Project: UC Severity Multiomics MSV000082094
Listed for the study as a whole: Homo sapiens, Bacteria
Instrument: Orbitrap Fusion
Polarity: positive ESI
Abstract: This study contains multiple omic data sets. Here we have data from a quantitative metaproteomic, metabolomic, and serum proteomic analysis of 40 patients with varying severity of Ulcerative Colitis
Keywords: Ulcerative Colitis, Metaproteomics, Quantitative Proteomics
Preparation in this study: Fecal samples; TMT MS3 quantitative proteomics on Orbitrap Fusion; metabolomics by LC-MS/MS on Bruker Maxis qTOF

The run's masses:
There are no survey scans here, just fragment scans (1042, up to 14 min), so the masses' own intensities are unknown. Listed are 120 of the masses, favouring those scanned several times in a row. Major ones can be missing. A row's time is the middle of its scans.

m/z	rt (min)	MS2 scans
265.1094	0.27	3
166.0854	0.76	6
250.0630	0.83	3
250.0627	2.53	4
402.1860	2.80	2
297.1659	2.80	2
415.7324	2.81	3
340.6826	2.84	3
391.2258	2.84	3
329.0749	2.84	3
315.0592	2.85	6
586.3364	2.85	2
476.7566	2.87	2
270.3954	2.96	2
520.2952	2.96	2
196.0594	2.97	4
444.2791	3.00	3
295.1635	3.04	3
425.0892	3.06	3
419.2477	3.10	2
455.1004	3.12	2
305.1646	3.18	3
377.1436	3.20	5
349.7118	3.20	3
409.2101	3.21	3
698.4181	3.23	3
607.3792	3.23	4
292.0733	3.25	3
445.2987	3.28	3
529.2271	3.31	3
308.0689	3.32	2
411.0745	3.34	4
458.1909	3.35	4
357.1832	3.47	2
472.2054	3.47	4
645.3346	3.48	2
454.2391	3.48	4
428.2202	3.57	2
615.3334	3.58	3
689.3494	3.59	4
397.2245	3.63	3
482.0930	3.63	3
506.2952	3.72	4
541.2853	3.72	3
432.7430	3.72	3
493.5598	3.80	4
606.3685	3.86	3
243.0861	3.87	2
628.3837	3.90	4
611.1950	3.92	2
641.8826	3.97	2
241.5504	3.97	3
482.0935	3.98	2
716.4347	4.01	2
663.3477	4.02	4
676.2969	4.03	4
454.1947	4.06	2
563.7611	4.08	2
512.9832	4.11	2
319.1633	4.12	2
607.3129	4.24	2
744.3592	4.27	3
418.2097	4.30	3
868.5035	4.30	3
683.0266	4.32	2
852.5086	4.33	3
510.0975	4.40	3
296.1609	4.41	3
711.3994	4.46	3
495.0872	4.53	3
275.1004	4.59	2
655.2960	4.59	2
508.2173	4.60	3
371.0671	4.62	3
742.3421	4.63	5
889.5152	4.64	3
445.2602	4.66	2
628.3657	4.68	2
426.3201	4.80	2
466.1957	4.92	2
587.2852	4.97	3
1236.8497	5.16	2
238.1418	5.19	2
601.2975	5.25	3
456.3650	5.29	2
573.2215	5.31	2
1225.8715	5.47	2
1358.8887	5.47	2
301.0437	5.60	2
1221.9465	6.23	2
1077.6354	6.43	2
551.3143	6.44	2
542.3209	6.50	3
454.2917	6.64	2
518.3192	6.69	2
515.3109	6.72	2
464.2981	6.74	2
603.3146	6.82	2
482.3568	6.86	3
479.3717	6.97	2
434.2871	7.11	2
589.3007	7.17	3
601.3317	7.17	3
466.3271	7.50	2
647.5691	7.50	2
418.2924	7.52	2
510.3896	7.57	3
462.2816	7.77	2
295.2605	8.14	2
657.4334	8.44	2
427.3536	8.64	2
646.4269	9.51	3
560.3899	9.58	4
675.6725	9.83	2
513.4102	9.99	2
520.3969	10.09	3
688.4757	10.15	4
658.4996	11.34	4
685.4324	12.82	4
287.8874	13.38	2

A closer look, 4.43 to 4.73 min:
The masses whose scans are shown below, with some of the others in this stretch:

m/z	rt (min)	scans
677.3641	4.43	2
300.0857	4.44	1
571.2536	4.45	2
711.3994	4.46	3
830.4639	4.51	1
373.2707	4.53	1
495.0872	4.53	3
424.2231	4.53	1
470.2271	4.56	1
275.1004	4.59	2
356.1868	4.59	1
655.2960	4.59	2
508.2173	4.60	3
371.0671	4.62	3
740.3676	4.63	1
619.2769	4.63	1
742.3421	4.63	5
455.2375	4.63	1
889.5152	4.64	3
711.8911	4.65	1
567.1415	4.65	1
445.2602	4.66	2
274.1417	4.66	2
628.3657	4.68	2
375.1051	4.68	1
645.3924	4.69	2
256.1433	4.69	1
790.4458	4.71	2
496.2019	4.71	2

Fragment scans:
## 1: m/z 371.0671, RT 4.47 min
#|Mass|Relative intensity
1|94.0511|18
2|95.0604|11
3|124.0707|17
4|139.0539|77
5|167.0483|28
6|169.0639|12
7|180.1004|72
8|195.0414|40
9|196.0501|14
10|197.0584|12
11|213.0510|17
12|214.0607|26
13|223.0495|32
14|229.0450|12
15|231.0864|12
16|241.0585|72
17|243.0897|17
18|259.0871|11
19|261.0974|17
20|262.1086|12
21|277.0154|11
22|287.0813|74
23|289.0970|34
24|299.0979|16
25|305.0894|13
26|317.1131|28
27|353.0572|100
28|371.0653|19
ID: Tentative composition C18H15N2O5S+. (p = 0.54).
Assigned peaks: 94.0511 C5H6N2+•; 95.0604 C5H7N2+; 213.0510 C8H9N2O5+; 214.0607 C13H10O3+•; 223.0495 C13H7N2O2+; 241.0585 C13H9N2O3+; 243.0897 C17H11N2+; 259.0871 C17H11N2O+; 262.1086 C17H14N2O+•; 277.0154 C13H9O5S+ (loss of C5H6N2); 287.0813 C18H11N2O2+; 289.0970 C18H13N2O2+ (loss of H2O3S); 305.0894 C18H13N2O3+ (loss of H2O2S); 353.0572 C18H13N2O4S+ (loss of H2O); 371.0653 C18H15N2O5S+ precursor

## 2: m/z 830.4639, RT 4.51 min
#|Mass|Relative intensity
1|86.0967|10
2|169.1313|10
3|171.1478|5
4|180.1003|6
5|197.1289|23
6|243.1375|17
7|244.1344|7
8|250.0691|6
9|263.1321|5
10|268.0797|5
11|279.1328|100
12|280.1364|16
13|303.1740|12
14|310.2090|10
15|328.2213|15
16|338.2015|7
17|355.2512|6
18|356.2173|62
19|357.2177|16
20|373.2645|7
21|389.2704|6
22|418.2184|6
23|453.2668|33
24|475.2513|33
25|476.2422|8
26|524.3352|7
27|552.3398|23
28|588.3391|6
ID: Tentative composition C41H64N7O11+. (p = 0.75).
Assigned peaks: 86.0967 C5H12N+; 171.1478 C9H19N2O+; 197.1289 C10H17N2O2+; 243.1375 C16H19O2+; 303.1740 C22H23O+; 310.2090 C11H28N5O5+; 338.2015 C12H28N5O6+; 355.2512 C21H31N4O+; 373.2645 C26H33N2+

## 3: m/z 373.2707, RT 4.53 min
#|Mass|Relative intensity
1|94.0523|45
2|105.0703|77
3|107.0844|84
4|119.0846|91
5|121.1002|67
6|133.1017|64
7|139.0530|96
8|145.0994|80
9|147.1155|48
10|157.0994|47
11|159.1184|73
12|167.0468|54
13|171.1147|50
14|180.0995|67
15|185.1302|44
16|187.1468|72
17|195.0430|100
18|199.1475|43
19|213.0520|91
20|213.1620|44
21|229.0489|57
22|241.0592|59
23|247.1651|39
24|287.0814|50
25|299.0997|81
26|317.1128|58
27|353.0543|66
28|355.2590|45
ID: Low-mass fragments fit 133.1017 C10H13+, 105.0703 C8H9+.

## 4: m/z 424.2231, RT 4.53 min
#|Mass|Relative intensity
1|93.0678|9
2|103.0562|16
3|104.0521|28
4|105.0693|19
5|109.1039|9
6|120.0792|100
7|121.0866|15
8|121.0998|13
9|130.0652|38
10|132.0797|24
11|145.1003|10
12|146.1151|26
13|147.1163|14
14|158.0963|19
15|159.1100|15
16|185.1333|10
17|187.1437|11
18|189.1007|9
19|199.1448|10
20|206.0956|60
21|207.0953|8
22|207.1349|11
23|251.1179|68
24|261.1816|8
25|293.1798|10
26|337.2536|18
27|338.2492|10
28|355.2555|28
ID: Low-mass fragments fit 158.0963 C11H12N+, 147.1163 C11H15+, 130.0652 C9H8N+, 105.0693 C8H9+.

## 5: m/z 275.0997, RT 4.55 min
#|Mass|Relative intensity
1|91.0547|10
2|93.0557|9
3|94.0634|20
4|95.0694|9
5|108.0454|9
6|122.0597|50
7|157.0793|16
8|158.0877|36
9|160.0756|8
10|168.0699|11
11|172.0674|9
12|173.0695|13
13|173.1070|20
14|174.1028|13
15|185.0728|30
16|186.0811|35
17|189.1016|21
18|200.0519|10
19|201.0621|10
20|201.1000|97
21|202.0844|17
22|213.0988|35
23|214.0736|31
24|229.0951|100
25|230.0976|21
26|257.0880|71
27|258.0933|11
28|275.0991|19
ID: C14H15N2O4+; most likely C14H14N2O4 as [M+H]+. No structure assigned.

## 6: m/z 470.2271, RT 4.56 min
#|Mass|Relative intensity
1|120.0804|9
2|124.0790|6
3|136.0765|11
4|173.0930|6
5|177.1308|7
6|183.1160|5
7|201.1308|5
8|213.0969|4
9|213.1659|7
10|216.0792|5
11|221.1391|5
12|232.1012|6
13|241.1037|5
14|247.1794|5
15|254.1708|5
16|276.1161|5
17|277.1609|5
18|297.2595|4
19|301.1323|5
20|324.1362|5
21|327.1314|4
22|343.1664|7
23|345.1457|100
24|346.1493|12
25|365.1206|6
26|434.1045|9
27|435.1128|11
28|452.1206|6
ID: Low-mass fragments fit 136.0765 C8H10NO+, 120.0804 C8H10N+.

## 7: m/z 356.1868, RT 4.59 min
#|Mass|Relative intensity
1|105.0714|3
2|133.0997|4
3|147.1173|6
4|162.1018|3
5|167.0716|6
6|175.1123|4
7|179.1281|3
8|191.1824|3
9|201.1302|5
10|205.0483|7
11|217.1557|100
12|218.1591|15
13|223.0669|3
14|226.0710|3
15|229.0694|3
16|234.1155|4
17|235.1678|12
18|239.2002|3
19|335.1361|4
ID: Tentative composition C18H30NO4S+. Much of the strong signal is not assigned to this ion.

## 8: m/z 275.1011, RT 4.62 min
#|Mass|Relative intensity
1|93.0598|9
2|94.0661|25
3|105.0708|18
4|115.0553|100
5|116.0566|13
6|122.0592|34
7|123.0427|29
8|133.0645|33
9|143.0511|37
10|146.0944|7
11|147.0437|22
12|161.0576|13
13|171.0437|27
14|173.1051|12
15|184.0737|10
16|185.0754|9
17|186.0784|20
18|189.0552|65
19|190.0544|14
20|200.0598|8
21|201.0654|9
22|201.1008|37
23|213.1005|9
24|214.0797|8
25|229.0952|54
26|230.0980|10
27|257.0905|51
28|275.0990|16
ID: C14H15N2O4+; most likely C14H14N2O4 as [M+H]+. No structure assigned. (p = 0.82).
Assigned peaks: 94.0661 C6H8N+; 105.0708 C8H9+; 122.0592 C7H8NO+; 123.0427 C7H7O2+; 133.0645 C9H9O+; 147.0437 C9H7O2+; 171.0437 C11H7O2+; 186.0784 C11H10N2O+•; 189.0552 C11H9O3+ (loss of C3H6N2O); 201.0654 C11H9N2O2+ (loss of C3H6O2); 201.1008 C12H13N2O+ (loss of C2H2O3); 213.1005 C13H13N2O+ (loss of CH2O3); 229.0952 C13H13N2O2+ (loss of CH2O2); 257.0905 C14H13N2O3+ (loss of H2O); 275.0990 C14H15N2O4+ precursor

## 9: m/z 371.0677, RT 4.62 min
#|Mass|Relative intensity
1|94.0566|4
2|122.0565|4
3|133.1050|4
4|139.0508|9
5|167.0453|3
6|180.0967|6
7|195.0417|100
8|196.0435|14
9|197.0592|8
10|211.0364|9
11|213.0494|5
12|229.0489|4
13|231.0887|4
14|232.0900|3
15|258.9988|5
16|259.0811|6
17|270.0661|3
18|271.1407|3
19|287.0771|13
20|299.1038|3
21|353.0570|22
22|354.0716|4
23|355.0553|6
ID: Formula candidates: C15H13F2N2O7+ 0.55. If right, neutral C15H12F2N2O7, [M+H]+. Assuming C15H13F2N2O7+: fragment formulas: 353.0570 C15H11F2N2O6+, 258.9988 C8H4FN2O7+, 195.0417 C5H8FN2O5+. Losses from the precursor: H2O to 353.0570.

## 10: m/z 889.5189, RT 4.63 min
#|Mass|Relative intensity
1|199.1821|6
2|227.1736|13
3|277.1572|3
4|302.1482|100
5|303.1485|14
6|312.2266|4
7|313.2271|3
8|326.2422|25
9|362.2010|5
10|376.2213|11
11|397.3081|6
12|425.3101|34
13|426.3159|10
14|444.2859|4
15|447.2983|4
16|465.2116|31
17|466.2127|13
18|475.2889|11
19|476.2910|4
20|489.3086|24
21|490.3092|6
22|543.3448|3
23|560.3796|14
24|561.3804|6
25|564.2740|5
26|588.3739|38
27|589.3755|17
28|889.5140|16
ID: Tentatively CC(C)CC(N)C(=O)NC(CC(C)C)C(=O)NC(C(=O)NC(C(=O)NC(Cc1ccc(O)cc1)C(=O)N1CCCC1C(=O)NC(Cc1c[nH]c2ccccc12)C(=O)O)C(C)C)C(C)C or a related isomer (C47H68N8O9, [M+H]+). (p = 0.66). Likely class: Polypeptides.
Assigned peaks: 302.1482 C16H20N3O3+; 312.2266 C16H30N3O3+; 326.2422 C17H32N3O3+; 889.5140 C47H69N8O9+ precursor

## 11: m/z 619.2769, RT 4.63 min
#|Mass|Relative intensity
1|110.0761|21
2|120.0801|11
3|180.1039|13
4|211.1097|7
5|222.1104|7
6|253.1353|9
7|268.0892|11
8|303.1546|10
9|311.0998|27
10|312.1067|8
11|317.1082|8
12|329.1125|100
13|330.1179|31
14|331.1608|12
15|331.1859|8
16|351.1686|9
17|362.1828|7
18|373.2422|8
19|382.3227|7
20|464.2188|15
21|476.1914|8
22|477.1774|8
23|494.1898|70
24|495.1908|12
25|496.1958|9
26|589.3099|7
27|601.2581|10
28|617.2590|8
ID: C33H39N4O8+; most likely C33H38N4O8 as [M+H]+. No structure assigned. A better scan would help confirm this. (p = 0.77).
Assigned peaks: 120.0801 C8H10N+; 303.1546 C13H23N2O6+; 312.1067 C14H18NO7+; 329.1125 C17H17N2O5+; 331.1608 C13H23N4O6+; 331.1859 C15H27N2O6+; 351.1686 C21H23N2O3+; 494.1898 C26H28N3O7+

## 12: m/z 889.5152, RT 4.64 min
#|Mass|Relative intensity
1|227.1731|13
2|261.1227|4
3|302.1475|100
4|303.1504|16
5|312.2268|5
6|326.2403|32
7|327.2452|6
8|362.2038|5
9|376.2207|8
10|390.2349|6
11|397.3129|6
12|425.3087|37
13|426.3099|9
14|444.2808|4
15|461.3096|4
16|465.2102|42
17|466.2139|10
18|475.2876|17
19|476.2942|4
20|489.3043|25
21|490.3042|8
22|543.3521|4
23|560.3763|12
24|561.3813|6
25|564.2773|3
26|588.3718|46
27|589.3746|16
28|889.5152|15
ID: Tentatively CC(C)CC(N)C(=O)NC(CC(C)C)C(=O)NC(C(=O)NC(C(=O)NC(Cc1ccc(O)cc1)C(=O)N1CCCC1C(=O)NC(Cc1c[nH]c2ccccc12)C(=O)O)C(C)C)C(C)C or a related isomer (C47H68N8O9, [M+H]+). (p = 0.67).
Assigned peaks: 312.2268 C16H30N3O3+; 326.2403 C12H32N5O5+; 397.3129 C16H41N6O5+; 889.5152 C47H69N8O9+ precursor

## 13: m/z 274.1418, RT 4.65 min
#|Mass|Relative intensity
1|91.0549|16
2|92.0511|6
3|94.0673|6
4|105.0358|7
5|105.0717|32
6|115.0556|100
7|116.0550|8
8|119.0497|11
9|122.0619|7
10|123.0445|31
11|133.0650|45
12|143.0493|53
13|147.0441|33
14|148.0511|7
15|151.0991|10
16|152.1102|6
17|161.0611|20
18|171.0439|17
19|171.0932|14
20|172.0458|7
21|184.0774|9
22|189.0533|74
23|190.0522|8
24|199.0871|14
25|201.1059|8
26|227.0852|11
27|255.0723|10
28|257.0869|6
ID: Ion formula C16H20NO3+; adduct and structure open. (p = 1.00).
Assigned peaks: 91.0549 C7H7+; 119.0497 C8H7O+; 123.0445 C7H7O2+; 133.0650 C9H9O+; 143.0493 C10H7O+; 147.0441 C9H7O2+; 171.0439 C11H7O2+; 189.0533 C11H9O3+ (loss of C5H11N)

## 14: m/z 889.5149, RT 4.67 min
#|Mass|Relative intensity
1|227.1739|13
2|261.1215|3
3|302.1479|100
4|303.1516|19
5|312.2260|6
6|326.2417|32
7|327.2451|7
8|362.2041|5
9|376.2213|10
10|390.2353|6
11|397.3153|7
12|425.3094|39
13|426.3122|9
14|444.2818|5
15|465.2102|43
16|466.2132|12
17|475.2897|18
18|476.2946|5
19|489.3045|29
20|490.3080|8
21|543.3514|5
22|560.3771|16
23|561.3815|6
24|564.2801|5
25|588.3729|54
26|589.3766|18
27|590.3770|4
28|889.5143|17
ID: Tentatively CC(C)CC(N)C(=O)NC(CC(C)C)C(=O)NC(C(=O)NC(C(=O)NC(Cc1ccc(O)cc1)C(=O)N1CCCC1C(=O)NC(Cc1c[nH]c2ccccc12)C(=O)O)C(C)C)C(C)C or a related isomer (C47H68N8O9, [M+H]+). (p = 0.67). Likely class: Polypeptides.
Assigned peaks: 302.1479 C16H20N3O3+; 326.2417 C17H32N3O3+; 889.5143 C47H69N8O9+ precursor

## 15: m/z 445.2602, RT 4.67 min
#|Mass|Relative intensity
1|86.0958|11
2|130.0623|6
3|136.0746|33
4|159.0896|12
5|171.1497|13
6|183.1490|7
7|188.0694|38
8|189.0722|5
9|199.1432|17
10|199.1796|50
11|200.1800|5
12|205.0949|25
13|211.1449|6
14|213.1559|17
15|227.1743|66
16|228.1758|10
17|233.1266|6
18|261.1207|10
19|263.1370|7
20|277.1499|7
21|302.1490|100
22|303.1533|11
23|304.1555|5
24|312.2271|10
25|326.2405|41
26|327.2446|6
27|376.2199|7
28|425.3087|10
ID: Low-mass fragments fit 171.1497 C9H19N2O+, 86.0958 C5H12N+.

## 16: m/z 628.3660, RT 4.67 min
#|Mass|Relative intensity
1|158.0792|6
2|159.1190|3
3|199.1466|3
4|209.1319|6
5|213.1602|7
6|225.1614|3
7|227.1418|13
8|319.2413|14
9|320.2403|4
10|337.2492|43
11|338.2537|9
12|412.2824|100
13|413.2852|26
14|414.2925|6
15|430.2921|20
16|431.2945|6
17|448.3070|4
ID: C32H54NO11+; most likely C32H53NO11 as [M+H]+. No structure assigned. (p = 0.98). Likely class: Steroids and steroid derivatives.
Assigned peaks: 209.1319 C16H17+; 227.1418 C16H19O+; 319.2413 C24H31+; 337.2492 C24H33O+; 412.2824 C23H40O6+•; 430.2921 C26H40NO4+; 448.3070 C26H42NO5+
Structure candidates for C32H53NO11 [M+H]+, most likely first: CC(CCC(=O)NCC(=O)O)C1CCC2C3C(O)CC4CC(OC5OC(CO)C(O)C(O)C5O)CCC4(C)C3CC(O)C12C (in silico): 18%; something else: 82%

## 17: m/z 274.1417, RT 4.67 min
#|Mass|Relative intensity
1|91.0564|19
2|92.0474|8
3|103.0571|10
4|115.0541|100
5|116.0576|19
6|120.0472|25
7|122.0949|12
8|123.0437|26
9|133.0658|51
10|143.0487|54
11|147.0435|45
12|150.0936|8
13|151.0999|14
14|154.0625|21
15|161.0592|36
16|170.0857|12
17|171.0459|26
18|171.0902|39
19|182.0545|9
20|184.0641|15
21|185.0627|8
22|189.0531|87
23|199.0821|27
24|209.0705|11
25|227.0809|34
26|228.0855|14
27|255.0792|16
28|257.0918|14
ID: C16H20NO3+; most likely C16H19NO3 as [M+H]+. No structure assigned. (p = 0.89).
Assigned peaks: 115.0541 C9H7+; 122.0949 C8H12N+; 123.0437 C7H7O2+; 143.0487 C10H7O+; 147.0435 C9H7O2+; 151.0999 C9H13NO+•; 154.0625 C8H10O3+•; 161.0592 C10H9O2+; 189.0531 C11H9O3+ (loss of C5H11N)
Structure candidates for C16H19NO3 [M+H]+, most likely first: O=C(C=CC=Cc1ccc(O)c(O)c1)N1CCCCC1: 21%; something else: 79%

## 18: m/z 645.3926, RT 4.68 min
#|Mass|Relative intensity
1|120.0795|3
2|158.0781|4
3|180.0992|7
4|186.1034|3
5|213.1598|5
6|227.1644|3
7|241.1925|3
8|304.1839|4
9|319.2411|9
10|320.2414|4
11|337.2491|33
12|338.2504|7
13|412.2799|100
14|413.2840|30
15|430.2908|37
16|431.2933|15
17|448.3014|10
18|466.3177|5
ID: Elutes with scan 16, and the two masses fit one molecule, C32H53NO11, as [M+H]+ there and [M+NH4]+ here. That would make the ion C32H57N2O11+.
Assigned peaks: 213.1598 C11H21N2O2+; 319.2411 C24H31+

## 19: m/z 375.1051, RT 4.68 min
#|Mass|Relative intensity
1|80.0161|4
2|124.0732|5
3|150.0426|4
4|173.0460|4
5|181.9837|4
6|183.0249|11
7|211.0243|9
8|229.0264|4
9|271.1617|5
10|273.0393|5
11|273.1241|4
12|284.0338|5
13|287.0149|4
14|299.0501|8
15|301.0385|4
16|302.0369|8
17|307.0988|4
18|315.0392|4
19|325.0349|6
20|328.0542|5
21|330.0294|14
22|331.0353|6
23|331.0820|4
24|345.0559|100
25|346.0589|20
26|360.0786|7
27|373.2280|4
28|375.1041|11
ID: Ion formula C19H19O8+; adduct and structure open. A better scan would help confirm this. Much of the strong signal is not assigned to this ion.

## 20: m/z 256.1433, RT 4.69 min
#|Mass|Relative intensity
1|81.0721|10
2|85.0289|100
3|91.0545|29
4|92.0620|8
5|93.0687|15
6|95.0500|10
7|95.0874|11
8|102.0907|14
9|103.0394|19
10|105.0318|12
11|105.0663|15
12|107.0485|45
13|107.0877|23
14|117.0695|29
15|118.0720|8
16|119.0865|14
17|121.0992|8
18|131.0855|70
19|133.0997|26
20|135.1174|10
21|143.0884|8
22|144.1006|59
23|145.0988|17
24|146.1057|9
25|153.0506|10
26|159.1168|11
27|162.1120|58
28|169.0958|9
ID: Low-mass fragments fit 159.1168 C12H15+, 135.1174 C10H15+, 131.0855 C10H11+, 119.0865 C9H11+, 117.0695 C9H9+, 95.0500 C6H7O+, 91.0545 C7H7+.

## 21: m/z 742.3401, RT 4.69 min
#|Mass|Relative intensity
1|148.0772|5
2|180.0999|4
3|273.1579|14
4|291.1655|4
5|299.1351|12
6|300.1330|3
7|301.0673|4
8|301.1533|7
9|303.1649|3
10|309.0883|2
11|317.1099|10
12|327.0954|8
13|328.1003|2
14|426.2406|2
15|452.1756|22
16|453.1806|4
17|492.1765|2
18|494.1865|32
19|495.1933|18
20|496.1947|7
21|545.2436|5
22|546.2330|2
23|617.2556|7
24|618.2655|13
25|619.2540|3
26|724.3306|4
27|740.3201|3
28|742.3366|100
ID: Losses from the precursor: H2O to 724.3306.

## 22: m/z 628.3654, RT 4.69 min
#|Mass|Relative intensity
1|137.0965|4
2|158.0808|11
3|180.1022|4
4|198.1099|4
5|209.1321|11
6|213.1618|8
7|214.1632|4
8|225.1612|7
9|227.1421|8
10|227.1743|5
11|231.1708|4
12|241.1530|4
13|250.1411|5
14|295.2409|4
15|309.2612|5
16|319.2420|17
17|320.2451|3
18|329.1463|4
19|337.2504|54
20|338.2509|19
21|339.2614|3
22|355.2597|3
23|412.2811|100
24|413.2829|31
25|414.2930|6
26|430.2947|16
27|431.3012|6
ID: C32H54NO11+; most likely C32H53NO11 as [M+H]+. No structure assigned. (p = 0.96). Likely class: Steroids and steroid derivatives.
Assigned peaks: 158.0808 C7H12NO3+; 209.1321 C16H17+; 213.1618 C16H21+; 227.1421 C16H19O+; 319.2420 C24H31+; 337.2504 C24H33O+; 412.2811 C23H40O6+•; 430.2947 C26H40NO4+; 431.3012 C23H43O7+
Structure candidates for C32H53NO11 [M+H]+, most likely first: CC(CCC(=O)NCC(=O)O)C1CCC2C3C(O)CC4CC(OC5OC(CO)C(O)C(O)C5O)CCC4(C)C3CC(O)C12C (in silico): 18%; something else: 82%

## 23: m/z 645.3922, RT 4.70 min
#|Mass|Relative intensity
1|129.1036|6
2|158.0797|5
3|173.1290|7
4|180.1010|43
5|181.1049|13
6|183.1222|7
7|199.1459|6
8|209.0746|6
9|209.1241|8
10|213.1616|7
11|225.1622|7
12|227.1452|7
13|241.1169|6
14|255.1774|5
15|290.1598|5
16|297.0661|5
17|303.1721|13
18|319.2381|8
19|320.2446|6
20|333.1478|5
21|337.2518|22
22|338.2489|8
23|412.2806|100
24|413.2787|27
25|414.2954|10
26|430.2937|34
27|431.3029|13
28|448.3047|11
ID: Comes out with scan 16, and together they fit one molecule, C32H53NO11, as [M+H]+ there and [M+NH4]+ here. That would make the ion C32H57N2O11+.
Assigned peaks: 158.0797 C7H12NO3+; 173.1290 C8H17N2O2+; 180.1010 C10H14NO2+; 209.0746 C6H13N2O6+; 213.1616 C16H21+; 225.1622 C17H21+; 241.1169 C11H17N2O4+; 290.1598 C13H24NO6+; 303.1721 C22H23O+; 319.2381 C19H31N2O2+; 337.2518 C24H33O+; 338.2489 C23H32NO+; 412.2806 C23H40O6+•; 413.2787 C22H39NO6+•; 431.3029 C26H41NO4+•; 448.3047 C26H42NO5+

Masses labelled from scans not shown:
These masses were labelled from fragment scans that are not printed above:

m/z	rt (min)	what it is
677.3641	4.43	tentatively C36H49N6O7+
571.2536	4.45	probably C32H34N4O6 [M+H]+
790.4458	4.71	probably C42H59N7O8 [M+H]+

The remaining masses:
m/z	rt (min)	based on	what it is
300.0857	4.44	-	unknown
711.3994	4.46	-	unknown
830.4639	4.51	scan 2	tentatively C41H64N7O11+
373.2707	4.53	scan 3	unknown
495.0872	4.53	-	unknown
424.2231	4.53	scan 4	unknown
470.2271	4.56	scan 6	unknown
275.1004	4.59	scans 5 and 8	probably C14H14N2O4 [M+H]+
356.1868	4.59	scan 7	tentatively C18H30NO4S+ (the spectrum may be mixed)
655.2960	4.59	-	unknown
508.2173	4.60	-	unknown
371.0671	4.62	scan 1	tentatively C18H15N2O5S+
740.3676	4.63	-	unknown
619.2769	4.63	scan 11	probably C33H38N4O8 [M+H]+
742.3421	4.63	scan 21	unknown
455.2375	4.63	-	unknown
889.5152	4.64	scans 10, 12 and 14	tentatively CC(C)CC(N)C(=O)NC(CC(C)C)C(=O)NC(C(=O)NC(C(=O)NC(Cc1ccc(O)cc1)C(=O)N1CCCC1C(=O)NC(Cc1c[nH]c2ccccc12)C(=O)O)C(C)C)C(C)C or an isomer, C47H68N8O9 [M+H]+
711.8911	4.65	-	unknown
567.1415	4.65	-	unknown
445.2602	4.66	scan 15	unknown
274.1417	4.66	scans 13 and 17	probably C16H19NO3 [M+H]+
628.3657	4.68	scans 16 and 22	probably C32H53NO11 [M+H]+
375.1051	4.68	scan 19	probably C19H19O8+ (the spectrum may be mixed)
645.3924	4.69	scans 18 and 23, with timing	probably [M+NH4]+ of the molecule that gives 628.3657 (C32H53NO11)
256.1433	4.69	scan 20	unknown
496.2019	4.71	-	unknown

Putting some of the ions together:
- At 4.68 min, 2 masses probably come from one molecule, C32H53NO11: 628.3657 [M+H]+ and 645.3924 [M+NH4]+.